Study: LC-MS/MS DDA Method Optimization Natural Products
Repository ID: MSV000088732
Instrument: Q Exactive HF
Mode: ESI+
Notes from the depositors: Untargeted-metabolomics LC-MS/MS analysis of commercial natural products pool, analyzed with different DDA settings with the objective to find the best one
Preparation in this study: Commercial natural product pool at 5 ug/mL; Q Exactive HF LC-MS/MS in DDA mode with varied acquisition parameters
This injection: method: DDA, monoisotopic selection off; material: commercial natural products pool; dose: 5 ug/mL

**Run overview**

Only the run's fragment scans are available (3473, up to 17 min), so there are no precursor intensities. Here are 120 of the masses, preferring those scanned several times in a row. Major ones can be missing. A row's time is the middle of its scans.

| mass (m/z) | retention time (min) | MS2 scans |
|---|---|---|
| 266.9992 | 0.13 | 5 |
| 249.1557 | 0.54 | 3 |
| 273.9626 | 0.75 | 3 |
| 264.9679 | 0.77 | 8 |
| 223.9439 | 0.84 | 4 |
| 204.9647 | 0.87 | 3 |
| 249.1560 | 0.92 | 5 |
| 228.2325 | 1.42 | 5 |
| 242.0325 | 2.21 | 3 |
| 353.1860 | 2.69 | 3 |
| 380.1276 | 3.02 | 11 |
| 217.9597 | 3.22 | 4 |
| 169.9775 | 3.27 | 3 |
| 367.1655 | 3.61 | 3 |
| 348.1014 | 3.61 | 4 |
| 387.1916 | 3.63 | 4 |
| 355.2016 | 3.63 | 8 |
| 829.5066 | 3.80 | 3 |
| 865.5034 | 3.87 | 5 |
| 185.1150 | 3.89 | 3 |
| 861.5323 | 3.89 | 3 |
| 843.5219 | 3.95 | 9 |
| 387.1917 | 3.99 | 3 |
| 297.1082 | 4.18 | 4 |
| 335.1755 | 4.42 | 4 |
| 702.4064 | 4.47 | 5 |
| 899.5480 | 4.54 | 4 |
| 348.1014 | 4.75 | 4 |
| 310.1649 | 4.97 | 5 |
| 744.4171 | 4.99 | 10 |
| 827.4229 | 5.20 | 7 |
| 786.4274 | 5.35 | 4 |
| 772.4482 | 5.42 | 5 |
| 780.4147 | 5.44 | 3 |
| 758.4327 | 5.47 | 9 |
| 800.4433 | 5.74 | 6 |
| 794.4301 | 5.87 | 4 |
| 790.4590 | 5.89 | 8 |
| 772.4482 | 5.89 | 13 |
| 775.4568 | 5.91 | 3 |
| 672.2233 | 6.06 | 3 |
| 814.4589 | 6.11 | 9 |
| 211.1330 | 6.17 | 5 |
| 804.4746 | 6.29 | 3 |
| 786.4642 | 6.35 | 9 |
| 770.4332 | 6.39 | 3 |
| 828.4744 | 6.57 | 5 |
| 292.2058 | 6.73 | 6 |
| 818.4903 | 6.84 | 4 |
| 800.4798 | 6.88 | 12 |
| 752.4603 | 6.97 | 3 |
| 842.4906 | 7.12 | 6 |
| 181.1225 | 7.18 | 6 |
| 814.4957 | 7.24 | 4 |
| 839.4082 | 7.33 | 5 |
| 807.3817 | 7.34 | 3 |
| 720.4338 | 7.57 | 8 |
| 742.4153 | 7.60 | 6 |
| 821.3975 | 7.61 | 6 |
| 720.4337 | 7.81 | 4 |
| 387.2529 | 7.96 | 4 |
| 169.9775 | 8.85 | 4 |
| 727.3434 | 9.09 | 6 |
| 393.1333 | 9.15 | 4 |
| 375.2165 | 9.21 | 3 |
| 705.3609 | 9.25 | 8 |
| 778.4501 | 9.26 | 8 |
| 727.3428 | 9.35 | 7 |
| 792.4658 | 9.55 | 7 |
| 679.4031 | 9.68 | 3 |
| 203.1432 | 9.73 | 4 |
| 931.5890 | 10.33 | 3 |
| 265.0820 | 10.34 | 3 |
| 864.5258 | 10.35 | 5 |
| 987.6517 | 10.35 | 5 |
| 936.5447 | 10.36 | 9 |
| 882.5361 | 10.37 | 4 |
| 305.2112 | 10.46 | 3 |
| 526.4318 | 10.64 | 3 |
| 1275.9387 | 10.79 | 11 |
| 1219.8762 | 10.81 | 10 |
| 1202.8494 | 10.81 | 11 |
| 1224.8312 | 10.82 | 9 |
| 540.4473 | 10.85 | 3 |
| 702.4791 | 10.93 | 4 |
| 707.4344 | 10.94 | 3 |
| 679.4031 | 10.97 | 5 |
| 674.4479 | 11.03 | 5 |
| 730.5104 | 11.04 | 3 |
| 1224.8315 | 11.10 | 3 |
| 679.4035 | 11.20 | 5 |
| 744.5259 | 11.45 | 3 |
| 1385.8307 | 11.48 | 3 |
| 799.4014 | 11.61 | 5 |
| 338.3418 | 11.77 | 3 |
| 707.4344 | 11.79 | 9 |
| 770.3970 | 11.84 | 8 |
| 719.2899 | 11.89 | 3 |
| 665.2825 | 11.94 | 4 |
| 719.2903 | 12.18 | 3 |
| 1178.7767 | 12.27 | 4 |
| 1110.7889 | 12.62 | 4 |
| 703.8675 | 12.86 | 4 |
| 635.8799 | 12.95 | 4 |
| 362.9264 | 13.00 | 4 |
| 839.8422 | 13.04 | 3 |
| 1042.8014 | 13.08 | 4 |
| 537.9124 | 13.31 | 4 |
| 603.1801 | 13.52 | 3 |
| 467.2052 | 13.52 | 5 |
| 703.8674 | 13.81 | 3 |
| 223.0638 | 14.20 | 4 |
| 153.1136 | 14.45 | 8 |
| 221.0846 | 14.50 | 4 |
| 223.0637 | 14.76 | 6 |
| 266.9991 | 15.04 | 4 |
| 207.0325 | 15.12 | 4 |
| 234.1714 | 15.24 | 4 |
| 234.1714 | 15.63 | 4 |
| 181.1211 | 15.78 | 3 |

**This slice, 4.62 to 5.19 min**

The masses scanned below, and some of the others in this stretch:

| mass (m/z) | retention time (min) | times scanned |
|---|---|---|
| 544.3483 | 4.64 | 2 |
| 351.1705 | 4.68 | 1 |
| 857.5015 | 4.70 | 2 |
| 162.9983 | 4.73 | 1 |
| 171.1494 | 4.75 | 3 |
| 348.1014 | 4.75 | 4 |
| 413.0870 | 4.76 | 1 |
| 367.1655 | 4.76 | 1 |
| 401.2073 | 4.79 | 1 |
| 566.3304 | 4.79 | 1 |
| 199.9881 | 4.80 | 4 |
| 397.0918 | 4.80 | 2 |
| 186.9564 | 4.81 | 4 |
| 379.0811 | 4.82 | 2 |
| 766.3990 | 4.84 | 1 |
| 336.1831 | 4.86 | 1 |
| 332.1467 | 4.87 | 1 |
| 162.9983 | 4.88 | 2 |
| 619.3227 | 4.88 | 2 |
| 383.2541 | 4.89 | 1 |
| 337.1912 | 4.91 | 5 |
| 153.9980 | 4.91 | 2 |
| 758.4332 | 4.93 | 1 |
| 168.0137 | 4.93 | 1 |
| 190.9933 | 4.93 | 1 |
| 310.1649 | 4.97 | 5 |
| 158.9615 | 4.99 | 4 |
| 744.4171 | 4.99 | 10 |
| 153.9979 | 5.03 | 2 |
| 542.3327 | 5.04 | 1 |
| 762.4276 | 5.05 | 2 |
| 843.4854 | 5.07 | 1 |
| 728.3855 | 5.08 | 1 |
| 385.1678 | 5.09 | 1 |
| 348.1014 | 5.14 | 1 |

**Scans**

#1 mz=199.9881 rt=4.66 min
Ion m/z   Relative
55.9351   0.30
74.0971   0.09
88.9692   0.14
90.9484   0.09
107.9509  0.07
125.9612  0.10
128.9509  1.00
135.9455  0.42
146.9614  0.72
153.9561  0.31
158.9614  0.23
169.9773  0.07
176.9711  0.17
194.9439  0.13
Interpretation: Reads as inorganic or metal-containing ion. Estimated probability 0.80.

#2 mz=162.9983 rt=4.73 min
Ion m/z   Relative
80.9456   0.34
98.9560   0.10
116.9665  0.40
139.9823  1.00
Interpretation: Reads as inorganic or metal-containing ion. Estimated probability 0.80.

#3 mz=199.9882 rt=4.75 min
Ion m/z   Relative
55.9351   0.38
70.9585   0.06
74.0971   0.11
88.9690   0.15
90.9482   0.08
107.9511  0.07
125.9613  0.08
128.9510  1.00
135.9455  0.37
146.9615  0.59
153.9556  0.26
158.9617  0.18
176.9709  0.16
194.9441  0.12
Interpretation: Reads as inorganic or metal-containing ion. Estimated probability 0.80.

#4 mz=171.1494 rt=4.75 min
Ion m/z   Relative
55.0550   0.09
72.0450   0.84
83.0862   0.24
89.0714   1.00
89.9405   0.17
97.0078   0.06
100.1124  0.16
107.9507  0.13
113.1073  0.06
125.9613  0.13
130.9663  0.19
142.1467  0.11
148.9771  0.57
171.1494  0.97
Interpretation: Likely formula C9H18N2O ([M+H]+, ion C9H19N2O+). Estimated probability 0.87.
Annotated peaks: 171.1494: precursor; 113.1073: C6H13N2+ (loss of C3H6O); 100.1124: C6H14N+ (loss of C3H5NO); 89.0714: C3H9N2O+ (loss of C6H10); 83.0862: C6H11+ (loss of C3H8N2O); 72.0450: C3H6NO+ (loss of C6H13N); 55.0550: C4H7+
Structure candidates for C9H18N2O [M+H]+, most likely first: 49% 3-Cyclohexyl-1,1-dimethylurea, CN(C)C(=O)NC1CCCCC1; 51% other

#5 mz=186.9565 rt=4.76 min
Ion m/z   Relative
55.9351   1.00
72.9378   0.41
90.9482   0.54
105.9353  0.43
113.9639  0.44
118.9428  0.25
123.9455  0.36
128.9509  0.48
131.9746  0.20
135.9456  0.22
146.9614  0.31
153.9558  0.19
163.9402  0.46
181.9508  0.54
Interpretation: Reads as inorganic or metal-containing ion. Estimated probability 0.80.

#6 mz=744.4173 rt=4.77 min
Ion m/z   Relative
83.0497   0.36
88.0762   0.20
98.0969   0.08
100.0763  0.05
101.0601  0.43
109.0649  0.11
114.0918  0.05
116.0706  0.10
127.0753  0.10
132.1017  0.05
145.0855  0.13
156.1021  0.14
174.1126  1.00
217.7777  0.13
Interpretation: [M+H]+ of C37H61NO14; a weak lead is COC1C(OC(C)=O)CC(=O)OC(C)CC=CC=CC(O)C(C)CC(CC=O)C1OC1OC(C)C(OC2CC(C)(O)C(O)C(C)O2)C(N(C)C)C1O or something close to it. Estimated probability 0.53. Likely class: Organooxygen compounds.
Annotated peaks: 174.1126: C8H16NO3+; 156.1021: C8H14NO2+; 145.0855: C7H13O3+; 132.1017: C6H14NO2+; 127.0753: C7H11O2+; 116.0706: C5H10NO2+; 114.0918: C6H12NO+; 109.0649: C7H9O+; 101.0601: C5H9O2+; 100.0763: C5H10NO+; 98.0969: C6H12N+; 88.0762: C4H10NO+; 83.0497: C5H7O+
Structure candidates for C37H61NO14 [M+H]+, most likely first: 35% COC1C(OC(C)=O)CC(=O)OC(C)CC=CC=CC(O)C(C)CC(CC=O)C1OC1OC(C)C(OC2CC(C)(O)C(O)C(C)O2)C(N(C)C)C1O; 17% COC1C(O)CC(=O)OC(C)CC=CC=CC(OC(C)=O)C(C)CC(CC=O)C1OC1OC(C)C(OC2CC(C)(O)C(O)C(C)O2)C(N(C)C)C1O; 48% other

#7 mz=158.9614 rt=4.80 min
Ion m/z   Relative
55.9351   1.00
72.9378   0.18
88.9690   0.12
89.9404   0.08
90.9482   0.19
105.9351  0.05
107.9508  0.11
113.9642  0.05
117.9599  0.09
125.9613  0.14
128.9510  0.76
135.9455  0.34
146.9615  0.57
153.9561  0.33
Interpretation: Reads as salt cluster ion. Estimated probability 0.80.

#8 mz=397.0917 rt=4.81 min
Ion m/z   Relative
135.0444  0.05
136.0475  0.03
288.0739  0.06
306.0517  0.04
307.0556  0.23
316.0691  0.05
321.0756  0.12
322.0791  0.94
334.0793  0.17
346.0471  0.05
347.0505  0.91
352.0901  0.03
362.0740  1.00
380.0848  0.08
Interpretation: The ion is C21H17O8+. A better scan would help confirm this. Some main peaks are unassigned, so the spectrum may be mixed.

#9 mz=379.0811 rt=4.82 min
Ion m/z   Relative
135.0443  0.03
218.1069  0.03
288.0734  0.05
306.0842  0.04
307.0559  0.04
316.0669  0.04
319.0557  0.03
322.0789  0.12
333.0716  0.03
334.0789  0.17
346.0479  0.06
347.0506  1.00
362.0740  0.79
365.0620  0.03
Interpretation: The ion is C21H15O7+. A better scan would help confirm this. Some main peaks are unassigned, so the spectrum may be mixed.

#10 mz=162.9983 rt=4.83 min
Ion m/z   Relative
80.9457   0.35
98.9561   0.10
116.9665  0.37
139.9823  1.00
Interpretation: Reads as inorganic or metal-containing ion. Estimated probability 0.80.

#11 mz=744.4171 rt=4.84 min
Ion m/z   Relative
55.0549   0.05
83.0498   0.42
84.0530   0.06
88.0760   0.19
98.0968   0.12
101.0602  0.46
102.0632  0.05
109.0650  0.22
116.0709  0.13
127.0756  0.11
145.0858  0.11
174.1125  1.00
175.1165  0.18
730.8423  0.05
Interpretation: [M+H]+ of C37H61NO14; a weak lead is COC1C(OC(C)=O)CC(=O)OC(C)CC=CC=CC(O)C(C)CC(CC=O)C1OC1OC(C)C(OC2CC(C)(O)C(O)C(C)O2)C(N(C)C)C1O or something close to it. Estimated probability 0.53. Likely class: Organooxygen compounds.
Annotated peaks: 174.1125: C8H16NO3+; 145.0858: C7H13O3+; 127.0756: C7H11O2+; 116.0709: C5H10NO2+; 109.0650: C7H9O+; 101.0602: C5H9O2+; 98.0968: C6H12N+; 88.0760: C4H10NO+; 83.0498: C5H7O+; 55.0549: C4H7+
Structure candidates for C37H61NO14 [M+H]+, most likely first: 35% COC1C(OC(C)=O)CC(=O)OC(C)CC=CC=CC(O)C(C)CC(CC=O)C1OC1OC(C)C(OC2CC(C)(O)C(O)C(C)O2)C(N(C)C)C1O; 17% COC1C(O)CC(=O)OC(C)CC=CC=CC(OC(C)=O)C(C)CC(CC=O)C1OC1OC(C)C(OC2CC(C)(O)C(O)C(C)O2)C(N(C)C)C1O; 48% other

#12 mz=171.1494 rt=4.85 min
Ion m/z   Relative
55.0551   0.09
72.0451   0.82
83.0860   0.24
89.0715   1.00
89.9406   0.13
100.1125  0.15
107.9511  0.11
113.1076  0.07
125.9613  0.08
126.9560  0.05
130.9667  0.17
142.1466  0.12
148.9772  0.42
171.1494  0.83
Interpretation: Likely formula C9H18N2O ([M+H]+, ion C9H19N2O+). Estimated probability 0.87.
Annotated peaks: 171.1494: precursor; 113.1076: C6H13N2+ (loss of C3H6O); 100.1125: C6H14N+ (loss of C3H5NO); 89.0715: C3H9N2O+ (loss of C6H10); 83.0860: C6H11+ (loss of C3H8N2O); 72.0451: C3H6NO+ (loss of C6H13N); 55.0551: C4H7+
Structure candidates for C9H18N2O [M+H]+, most likely first: 48% 3-Cyclohexyl-1,1-dimethylurea, CN(C)C(=O)NC1CCCCC1; 52% other

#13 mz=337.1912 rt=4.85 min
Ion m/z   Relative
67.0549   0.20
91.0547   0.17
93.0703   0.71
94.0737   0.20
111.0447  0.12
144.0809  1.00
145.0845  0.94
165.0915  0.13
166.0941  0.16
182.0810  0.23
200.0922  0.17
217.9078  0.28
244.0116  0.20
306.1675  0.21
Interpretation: The ion is C21H25N2O2+.

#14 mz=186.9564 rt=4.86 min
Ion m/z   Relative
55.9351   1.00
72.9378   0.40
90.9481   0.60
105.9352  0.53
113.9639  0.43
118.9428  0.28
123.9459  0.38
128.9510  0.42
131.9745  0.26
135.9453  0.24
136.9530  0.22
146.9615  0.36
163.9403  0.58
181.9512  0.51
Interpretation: Reads as inorganic or metal-containing ion. Estimated probability 0.80.

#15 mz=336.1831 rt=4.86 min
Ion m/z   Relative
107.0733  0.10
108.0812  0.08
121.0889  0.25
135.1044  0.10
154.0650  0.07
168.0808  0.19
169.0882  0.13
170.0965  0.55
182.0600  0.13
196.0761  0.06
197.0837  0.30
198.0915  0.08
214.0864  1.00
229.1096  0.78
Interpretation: Small ions: 170.0965 C12H12N+, 108.0812 C7H10N+.

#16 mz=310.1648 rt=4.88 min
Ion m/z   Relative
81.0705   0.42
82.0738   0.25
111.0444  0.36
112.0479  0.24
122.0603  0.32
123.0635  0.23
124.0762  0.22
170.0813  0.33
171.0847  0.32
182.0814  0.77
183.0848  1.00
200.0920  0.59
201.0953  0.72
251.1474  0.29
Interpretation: The ion is C16H24NO5+. A better scan would help confirm this.

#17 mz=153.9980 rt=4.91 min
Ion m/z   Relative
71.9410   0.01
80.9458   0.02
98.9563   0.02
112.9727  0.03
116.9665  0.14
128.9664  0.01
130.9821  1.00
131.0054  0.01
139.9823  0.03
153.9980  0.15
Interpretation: Reads as inorganic or metal-containing ion. Estimated probability 0.80.

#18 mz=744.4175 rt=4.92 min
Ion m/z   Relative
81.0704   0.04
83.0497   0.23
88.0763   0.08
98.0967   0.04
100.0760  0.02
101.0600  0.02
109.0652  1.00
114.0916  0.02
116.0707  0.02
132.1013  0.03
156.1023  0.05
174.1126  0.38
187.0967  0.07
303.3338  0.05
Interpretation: Tentatively Leucomycin A9, COC1C(O)CC(=O)OC(C)CC=CC=CC(O)C(C)CC(CC=O)C1OC1OC(C)C(OC2CC(C)(O)C(OC(C)=O)C(C)O2)C(N(C)C)C1O (C37H61NO14, [M+H]+). Estimated probability 0.69. Likely class: Organooxygen compounds.
Annotated peaks: 187.0967: C9H15O4+; 174.1126: C8H16NO3+; 156.1023: C8H14NO2+; 109.0652: C7H9O+; 98.0967: C6H12N+; 88.0763: C4H10NO+; 83.0497: C5H7O+; 81.0704: C6H9+
Structure candidates for C37H61NO14 [M+H]+, most likely first: 69% Leucomycin A9, COC1C(O)CC(=O)OC(C)CC=CC=CC(O)C(C)CC(CC=O)C1OC1OC(C)C(OC2CC(C)(O)C(OC(C)=O)C(C)O2)C(N(C)C)C1O; 4% COC1C(OC(C)=O)CC(=O)OC(C)CC=CC=CC(O)C(C)CC(CC=O)C1OC1OC(C)C(OC2CC(C)(O)C(O)C(C)O2)C(N(C)C)C1O; 27% other

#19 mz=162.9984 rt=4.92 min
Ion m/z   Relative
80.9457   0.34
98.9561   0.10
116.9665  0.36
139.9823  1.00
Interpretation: Reads as inorganic or metal-containing ion. Estimated probability 0.80.

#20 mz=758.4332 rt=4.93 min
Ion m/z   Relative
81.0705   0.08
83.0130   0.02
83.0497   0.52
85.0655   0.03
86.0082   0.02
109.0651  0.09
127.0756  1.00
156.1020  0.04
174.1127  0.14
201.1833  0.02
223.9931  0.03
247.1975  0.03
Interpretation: Likely formula C38H63NO14 ([M+H]+, ion C38H64NO14+). Estimated probability 0.97.
Annotated peaks: 174.1127: C8H16NO3+; 127.0756: C7H11O2+; 109.0651: C7H9O+; 83.0497: C5H7O+; 81.0705: C6H9+
Structure candidates for C38H63NO14 [M+H]+, most likely first: 16% Leucomycin A7, CCC(=O)OC1C(C)OC(OC2C(C)OC(OC3C(CC=O)CC(C)C(O)C=CC=CCC(C)OC(=O)CC(O)C3OC)C(O)C2N(C)C)CC1(C)O; 3% CCC(=O)OC1C=CC=CCC(C)OC(=O)CC(O)C(OC)C(OC2OC(C)C(OC3CC(C)(O)C(O)C(C)O3)C(N(C)C)C2O)C(CC=O)CC1C; 81% other

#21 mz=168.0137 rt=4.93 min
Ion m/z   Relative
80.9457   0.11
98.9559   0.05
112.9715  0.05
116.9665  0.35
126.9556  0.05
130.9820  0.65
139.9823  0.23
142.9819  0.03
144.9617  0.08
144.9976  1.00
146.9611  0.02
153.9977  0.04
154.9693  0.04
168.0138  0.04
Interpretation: Reads as inorganic or metal-containing ion. Estimated probability 0.80.

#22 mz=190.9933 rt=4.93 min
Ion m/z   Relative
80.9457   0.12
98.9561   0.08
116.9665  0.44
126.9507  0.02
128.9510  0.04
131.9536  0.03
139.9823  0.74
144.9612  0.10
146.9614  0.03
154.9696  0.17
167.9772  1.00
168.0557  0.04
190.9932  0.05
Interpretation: Reads as inorganic or metal-containing ion. Estimated probability 0.80.

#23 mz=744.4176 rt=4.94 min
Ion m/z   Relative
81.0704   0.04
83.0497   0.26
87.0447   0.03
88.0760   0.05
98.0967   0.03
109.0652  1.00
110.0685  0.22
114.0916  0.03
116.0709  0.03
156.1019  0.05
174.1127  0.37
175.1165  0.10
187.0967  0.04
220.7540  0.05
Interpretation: Tentatively Leucomycin A9, COC1C(O)CC(=O)OC(C)CC=CC=CC(O)C(C)CC(CC=O)C1OC1OC(C)C(OC2CC(C)(O)C(OC(C)=O)C(C)O2)C(N(C)C)C1O (C37H61NO14, [M+H]+). Estimated probability 0.67. Likely class: Organooxygen compounds.
Annotated peaks: 187.0967: C9H15O4+; 174.1127: C8H16NO3+; 156.1019: C8H14NO2+; 109.0652: C7H9O+; 88.0760: C4H10NO+; 83.0497: C5H7O+; 81.0704: C6H9+
Structure candidates for C37H61NO14 [M+H]+, most likely first: 67% Leucomycin A9, COC1C(O)CC(=O)OC(C)CC=CC=CC(O)C(C)CC(CC=O)C1OC1OC(C)C(OC2CC(C)(O)C(OC(C)=O)C(C)O2)C(N(C)C)C1O; 4% COC1C(OC(C)=O)CC(=O)OC(C)CC=CC=CC(O)C(C)CC(CC=O)C1OC1OC(C)C(OC2CC(C)(O)C(O)C(C)O2)C(N(C)C)C1O; 29% other

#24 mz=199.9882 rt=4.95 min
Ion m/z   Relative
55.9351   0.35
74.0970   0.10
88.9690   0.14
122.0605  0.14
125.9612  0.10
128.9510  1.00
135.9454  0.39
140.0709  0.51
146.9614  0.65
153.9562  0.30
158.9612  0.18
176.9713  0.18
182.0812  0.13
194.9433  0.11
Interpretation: Reads as inorganic or metal-containing ion. Estimated probability 0.80.

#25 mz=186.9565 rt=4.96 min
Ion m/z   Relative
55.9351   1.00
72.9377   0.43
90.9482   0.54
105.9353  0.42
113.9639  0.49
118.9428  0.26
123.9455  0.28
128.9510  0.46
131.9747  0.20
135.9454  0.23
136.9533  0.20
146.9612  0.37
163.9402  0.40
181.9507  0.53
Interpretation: Reads as inorganic or metal-containing ion. Estimated probability 0.80.

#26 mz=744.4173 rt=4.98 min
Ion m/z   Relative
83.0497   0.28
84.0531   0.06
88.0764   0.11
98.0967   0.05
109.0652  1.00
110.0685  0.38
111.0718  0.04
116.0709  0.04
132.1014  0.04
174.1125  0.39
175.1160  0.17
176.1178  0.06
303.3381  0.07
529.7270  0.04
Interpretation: Tentatively Leucomycin A9, COC1C(O)CC(=O)OC(C)CC=CC=CC(O)C(C)CC(CC=O)C1OC1OC(C)C(OC2CC(C)(O)C(OC(C)=O)C(C)O2)C(N(C)C)C1O (C37H61NO14, [M+H]+). Estimated probability 0.64. Likely class: Organooxygen compounds.
Annotated peaks: 174.1125: C8H16NO3+; 116.0709: C5H10NO2+; 109.0652: C7H9O+; 98.0967: C6H12N+; 88.0764: C4H10NO+; 83.0497: C5H7O+
Structure candidates for C37H61NO14 [M+H]+, most likely first: 64% Leucomycin A9, COC1C(O)CC(=O)OC(C)CC=CC=CC(O)C(C)CC(CC=O)C1OC1OC(C)C(OC2CC(C)(O)C(OC(C)=O)C(C)O2)C(N(C)C)C1O; 4% COC1C(OC(C)=O)CC(=O)OC(C)CC=CC=CC(O)C(C)CC(CC=O)C1OC1OC(C)C(OC2CC(C)(O)C(O)C(C)O2)C(N(C)C)C1O; 32% other

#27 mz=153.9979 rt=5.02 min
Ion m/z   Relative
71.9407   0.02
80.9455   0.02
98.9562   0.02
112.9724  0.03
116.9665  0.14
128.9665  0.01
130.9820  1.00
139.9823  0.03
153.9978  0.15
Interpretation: Reads as inorganic or metal-containing ion. Estimated probability 0.80.

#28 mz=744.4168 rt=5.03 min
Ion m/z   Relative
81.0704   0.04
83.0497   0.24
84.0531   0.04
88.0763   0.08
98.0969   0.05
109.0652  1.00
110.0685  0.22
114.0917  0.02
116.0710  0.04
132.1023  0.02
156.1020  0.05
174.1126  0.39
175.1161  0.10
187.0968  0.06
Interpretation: Tentatively Leucomycin A9, COC1C(O)CC(=O)OC(C)CC=CC=CC(O)C(C)CC(CC=O)C1OC1OC(C)C(OC2CC(C)(O)C(OC(C)=O)C(C)O2)C(N(C)C)C1O (C37H61NO14, [M+H]+). Estimated probability 0.68. Likely class: Organooxygen compounds.
Annotated peaks: 187.0968: C9H15O4+; 174.1126: C8H16NO3+; 156.1020: C8H14NO2+; 109.0652: C7H9O+; 98.0969: C6H12N+; 88.0763: C4H10NO+; 83.0497: C5H7O+
Structure candidates for C37H61NO14 [M+H]+, most likely first: 68% Leucomycin A9, COC1C(O)CC(=O)OC(C)CC=CC=CC(O)C(C)CC(CC=O)C1OC1OC(C)C(OC2CC(C)(O)C(OC(C)=O)C(C)O2)C(N(C)C)C1O; 4% COC1C(OC(C)=O)CC(=O)OC(C)CC=CC=CC(O)C(C)CC(CC=O)C1OC1OC(C)C(OC2CC(C)(O)C(O)C(C)O2)C(N(C)C)C1O; 28% other

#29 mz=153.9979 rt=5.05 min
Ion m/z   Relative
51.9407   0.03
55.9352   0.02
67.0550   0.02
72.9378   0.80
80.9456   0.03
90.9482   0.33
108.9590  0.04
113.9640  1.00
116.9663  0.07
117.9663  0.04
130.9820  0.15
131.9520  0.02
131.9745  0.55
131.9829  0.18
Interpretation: Reads as inorganic or metal-containing ion. Estimated probability 0.80.

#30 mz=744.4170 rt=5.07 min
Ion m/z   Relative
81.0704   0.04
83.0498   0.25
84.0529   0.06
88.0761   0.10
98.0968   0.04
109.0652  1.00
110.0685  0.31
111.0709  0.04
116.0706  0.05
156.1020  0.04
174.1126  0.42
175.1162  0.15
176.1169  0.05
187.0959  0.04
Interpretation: Tentatively Leucomycin A9, COC1C(O)CC(=O)OC(C)CC=CC=CC(O)C(C)CC(CC=O)C1OC1OC(C)C(OC2CC(C)(O)C(OC(C)=O)C(C)O2)C(N(C)C)C1O (C37H61NO14, [M+H]+). Estimated probability 0.66. Likely class: Organooxygen compounds.
Annotated peaks: 174.1126: C8H16NO3+; 156.1020: C8H14NO2+; 116.0706: C5H10NO2+; 109.0652: C7H9O+; 98.0968: C6H12N+; 88.0761: C4H10NO+; 83.0498: C5H7O+
Structure candidates for C37H61NO14 [M+H]+, most likely first: 66% Leucomycin A9, COC1C(O)CC(=O)OC(C)CC=CC=CC(O)C(C)CC(CC=O)C1OC1OC(C)C(OC2CC(C)(O)C(OC(C)=O)C(C)O2)C(N(C)C)C1O; 4% COC1C(OC(C)=O)CC(=O)OC(C)CC=CC=CC(O)C(C)CC(CC=O)C1OC1OC(C)C(OC2CC(C)(O)C(O)C(C)O2)C(N(C)C)C1O; 30% other

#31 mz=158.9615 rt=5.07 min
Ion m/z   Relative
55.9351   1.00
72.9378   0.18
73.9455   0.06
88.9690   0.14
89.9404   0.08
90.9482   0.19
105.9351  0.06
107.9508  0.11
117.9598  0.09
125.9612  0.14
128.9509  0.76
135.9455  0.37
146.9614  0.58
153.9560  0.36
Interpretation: Reads as salt cluster ion. Estimated probability 0.80.

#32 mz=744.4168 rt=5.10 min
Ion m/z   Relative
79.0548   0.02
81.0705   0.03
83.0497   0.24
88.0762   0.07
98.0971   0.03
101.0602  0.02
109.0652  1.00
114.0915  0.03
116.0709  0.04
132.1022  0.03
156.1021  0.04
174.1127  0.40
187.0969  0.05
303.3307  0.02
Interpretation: Tentatively Leucomycin A9, COC1C(O)CC(=O)OC(C)CC=CC=CC(O)C(C)CC(CC=O)C1OC1OC(C)C(OC2CC(C)(O)C(OC(C)=O)C(C)O2)C(N(C)C)C1O (C37H61NO14, [M+H]+). Estimated probability 0.69. Likely class: Organooxygen compounds.
Annotated peaks: 187.0969: C9H15O4+; 174.1127: C8H16NO3+; 156.1021: C8H14NO2+; 109.0652: C7H9O+; 88.0762: C4H10NO+; 83.0497: C5H7O+
Structure candidates for C37H61NO14 [M+H]+, most likely first: 69% Leucomycin A9, COC1C(O)CC(=O)OC(C)CC=CC=CC(O)C(C)CC(CC=O)C1OC1OC(C)C(OC2CC(C)(O)C(OC(C)=O)C(C)O2)C(N(C)C)C1O; 4% COC1C(OC(C)=O)CC(=O)OC(C)CC=CC=CC(O)C(C)CC(CC=O)C1OC1OC(C)C(OC2CC(C)(O)C(O)C(C)O2)C(N(C)C)C1O; 27% other

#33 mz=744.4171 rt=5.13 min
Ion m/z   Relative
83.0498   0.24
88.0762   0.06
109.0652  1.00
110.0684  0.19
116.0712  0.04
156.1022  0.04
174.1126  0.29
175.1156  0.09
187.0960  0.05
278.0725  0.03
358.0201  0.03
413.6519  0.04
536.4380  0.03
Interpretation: Tentatively Leucomycin A9, COC1C(O)CC(=O)OC(C)CC=CC=CC(O)C(C)CC(CC=O)C1OC1OC(C)C(OC2CC(C)(O)C(OC(C)=O)C(C)O2)C(N(C)C)C1O (C37H61NO14, [M+H]+). Estimated probability 0.66. Likely class: Organooxygen compounds.
Annotated peaks: 187.0960: C9H15O4+; 174.1126: C8H16NO3+; 156.1022: C8H14NO2+; 109.0652: C7H9O+; 88.0762: C4H10NO+; 83.0498: C5H7O+
Structure candidates for C37H61NO14 [M+H]+, most likely first: 66% Leucomycin A9, COC1C(O)CC(=O)OC(C)CC=CC=CC(O)C(C)CC(CC=O)C1OC1OC(C)C(OC2CC(C)(O)C(OC(C)=O)C(C)O2)C(N(C)C)C1O; 4% COC1C(OC(C)=O)CC(=O)OC(C)CC=CC=CC(O)C(C)CC(CC=O)C1OC1OC(C)C(OC2CC(C)(O)C(O)C(C)O2)C(N(C)C)C1O; 30% other

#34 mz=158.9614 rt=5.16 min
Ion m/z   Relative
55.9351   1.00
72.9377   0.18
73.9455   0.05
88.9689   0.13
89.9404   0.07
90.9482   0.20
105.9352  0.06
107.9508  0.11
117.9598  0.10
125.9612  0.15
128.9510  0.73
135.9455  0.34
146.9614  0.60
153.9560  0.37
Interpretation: Reads as salt cluster ion. Estimated probability 0.80.

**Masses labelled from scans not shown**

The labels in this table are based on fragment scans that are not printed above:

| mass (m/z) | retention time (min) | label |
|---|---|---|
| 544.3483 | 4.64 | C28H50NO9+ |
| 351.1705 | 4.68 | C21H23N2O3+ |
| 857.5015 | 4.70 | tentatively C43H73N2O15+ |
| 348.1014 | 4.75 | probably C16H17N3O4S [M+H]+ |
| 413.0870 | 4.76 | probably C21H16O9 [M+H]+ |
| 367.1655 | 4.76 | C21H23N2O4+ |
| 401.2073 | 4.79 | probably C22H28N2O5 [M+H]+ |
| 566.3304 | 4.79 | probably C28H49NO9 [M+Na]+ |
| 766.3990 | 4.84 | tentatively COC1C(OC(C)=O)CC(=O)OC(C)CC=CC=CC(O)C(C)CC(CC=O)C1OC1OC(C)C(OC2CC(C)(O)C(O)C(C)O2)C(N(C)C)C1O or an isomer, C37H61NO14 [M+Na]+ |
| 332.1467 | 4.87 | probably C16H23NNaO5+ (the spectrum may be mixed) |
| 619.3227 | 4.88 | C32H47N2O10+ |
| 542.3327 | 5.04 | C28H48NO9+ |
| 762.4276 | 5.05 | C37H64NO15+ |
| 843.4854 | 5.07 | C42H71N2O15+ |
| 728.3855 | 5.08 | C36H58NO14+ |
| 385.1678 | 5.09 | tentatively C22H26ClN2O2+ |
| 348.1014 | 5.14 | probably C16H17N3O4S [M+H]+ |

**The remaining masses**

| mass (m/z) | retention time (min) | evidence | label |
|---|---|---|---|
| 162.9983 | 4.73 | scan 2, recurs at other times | probably an inorganic or metal-containing ion (perhaps background, or a peak's tail) |
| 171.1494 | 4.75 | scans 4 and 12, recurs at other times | probably C9H18N2O [M+H]+ (perhaps background, or a peak's tail) |
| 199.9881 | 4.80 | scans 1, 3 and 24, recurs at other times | probably an inorganic or metal-containing ion (perhaps background, or a peak's tail) |
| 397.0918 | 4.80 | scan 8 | probably C21H17O8+ (the spectrum may be mixed) |
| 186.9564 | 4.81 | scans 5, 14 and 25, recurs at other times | probably an inorganic or metal-containing ion (perhaps background, or a peak's tail) |
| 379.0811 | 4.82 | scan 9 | probably C21H15O7+ (the spectrum may be mixed) |
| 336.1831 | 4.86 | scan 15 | unknown |
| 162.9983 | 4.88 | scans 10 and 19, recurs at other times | probably an inorganic or metal-containing ion (perhaps background, or a peak's tail) |
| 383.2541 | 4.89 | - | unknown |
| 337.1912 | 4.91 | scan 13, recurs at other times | probably C21H25N2O2+ (perhaps background, or a peak's tail) |
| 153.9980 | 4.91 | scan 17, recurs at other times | probably an inorganic or metal-containing ion (perhaps background, or a peak's tail) |
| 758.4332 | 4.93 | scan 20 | probably C38H63NO14 [M+H]+ |
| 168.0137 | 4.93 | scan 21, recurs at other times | probably an inorganic or metal-containing ion (perhaps background, or a peak's tail) |
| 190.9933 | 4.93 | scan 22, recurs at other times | probably an inorganic or metal-containing ion (perhaps background, or a peak's tail) |
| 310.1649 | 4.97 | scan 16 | probably C16H24NO5+ |
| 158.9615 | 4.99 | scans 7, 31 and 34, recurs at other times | probably a salt cluster ion (perhaps background, or a peak's tail) |
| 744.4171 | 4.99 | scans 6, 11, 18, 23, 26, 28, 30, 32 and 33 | tentatively COC1C(OC(C)=O)CC(=O)OC(C)CC=CC=CC(O)C(C)CC(CC=O)C1OC1OC(C)C(OC2CC(C)(O)C(O)C(C)O2)C(N(C)C)C1O or an isomer, C37H61NO14 [M+H]+ |
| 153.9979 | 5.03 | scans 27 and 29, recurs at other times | probably an inorganic or metal-containing ion (perhaps background, or a peak's tail) |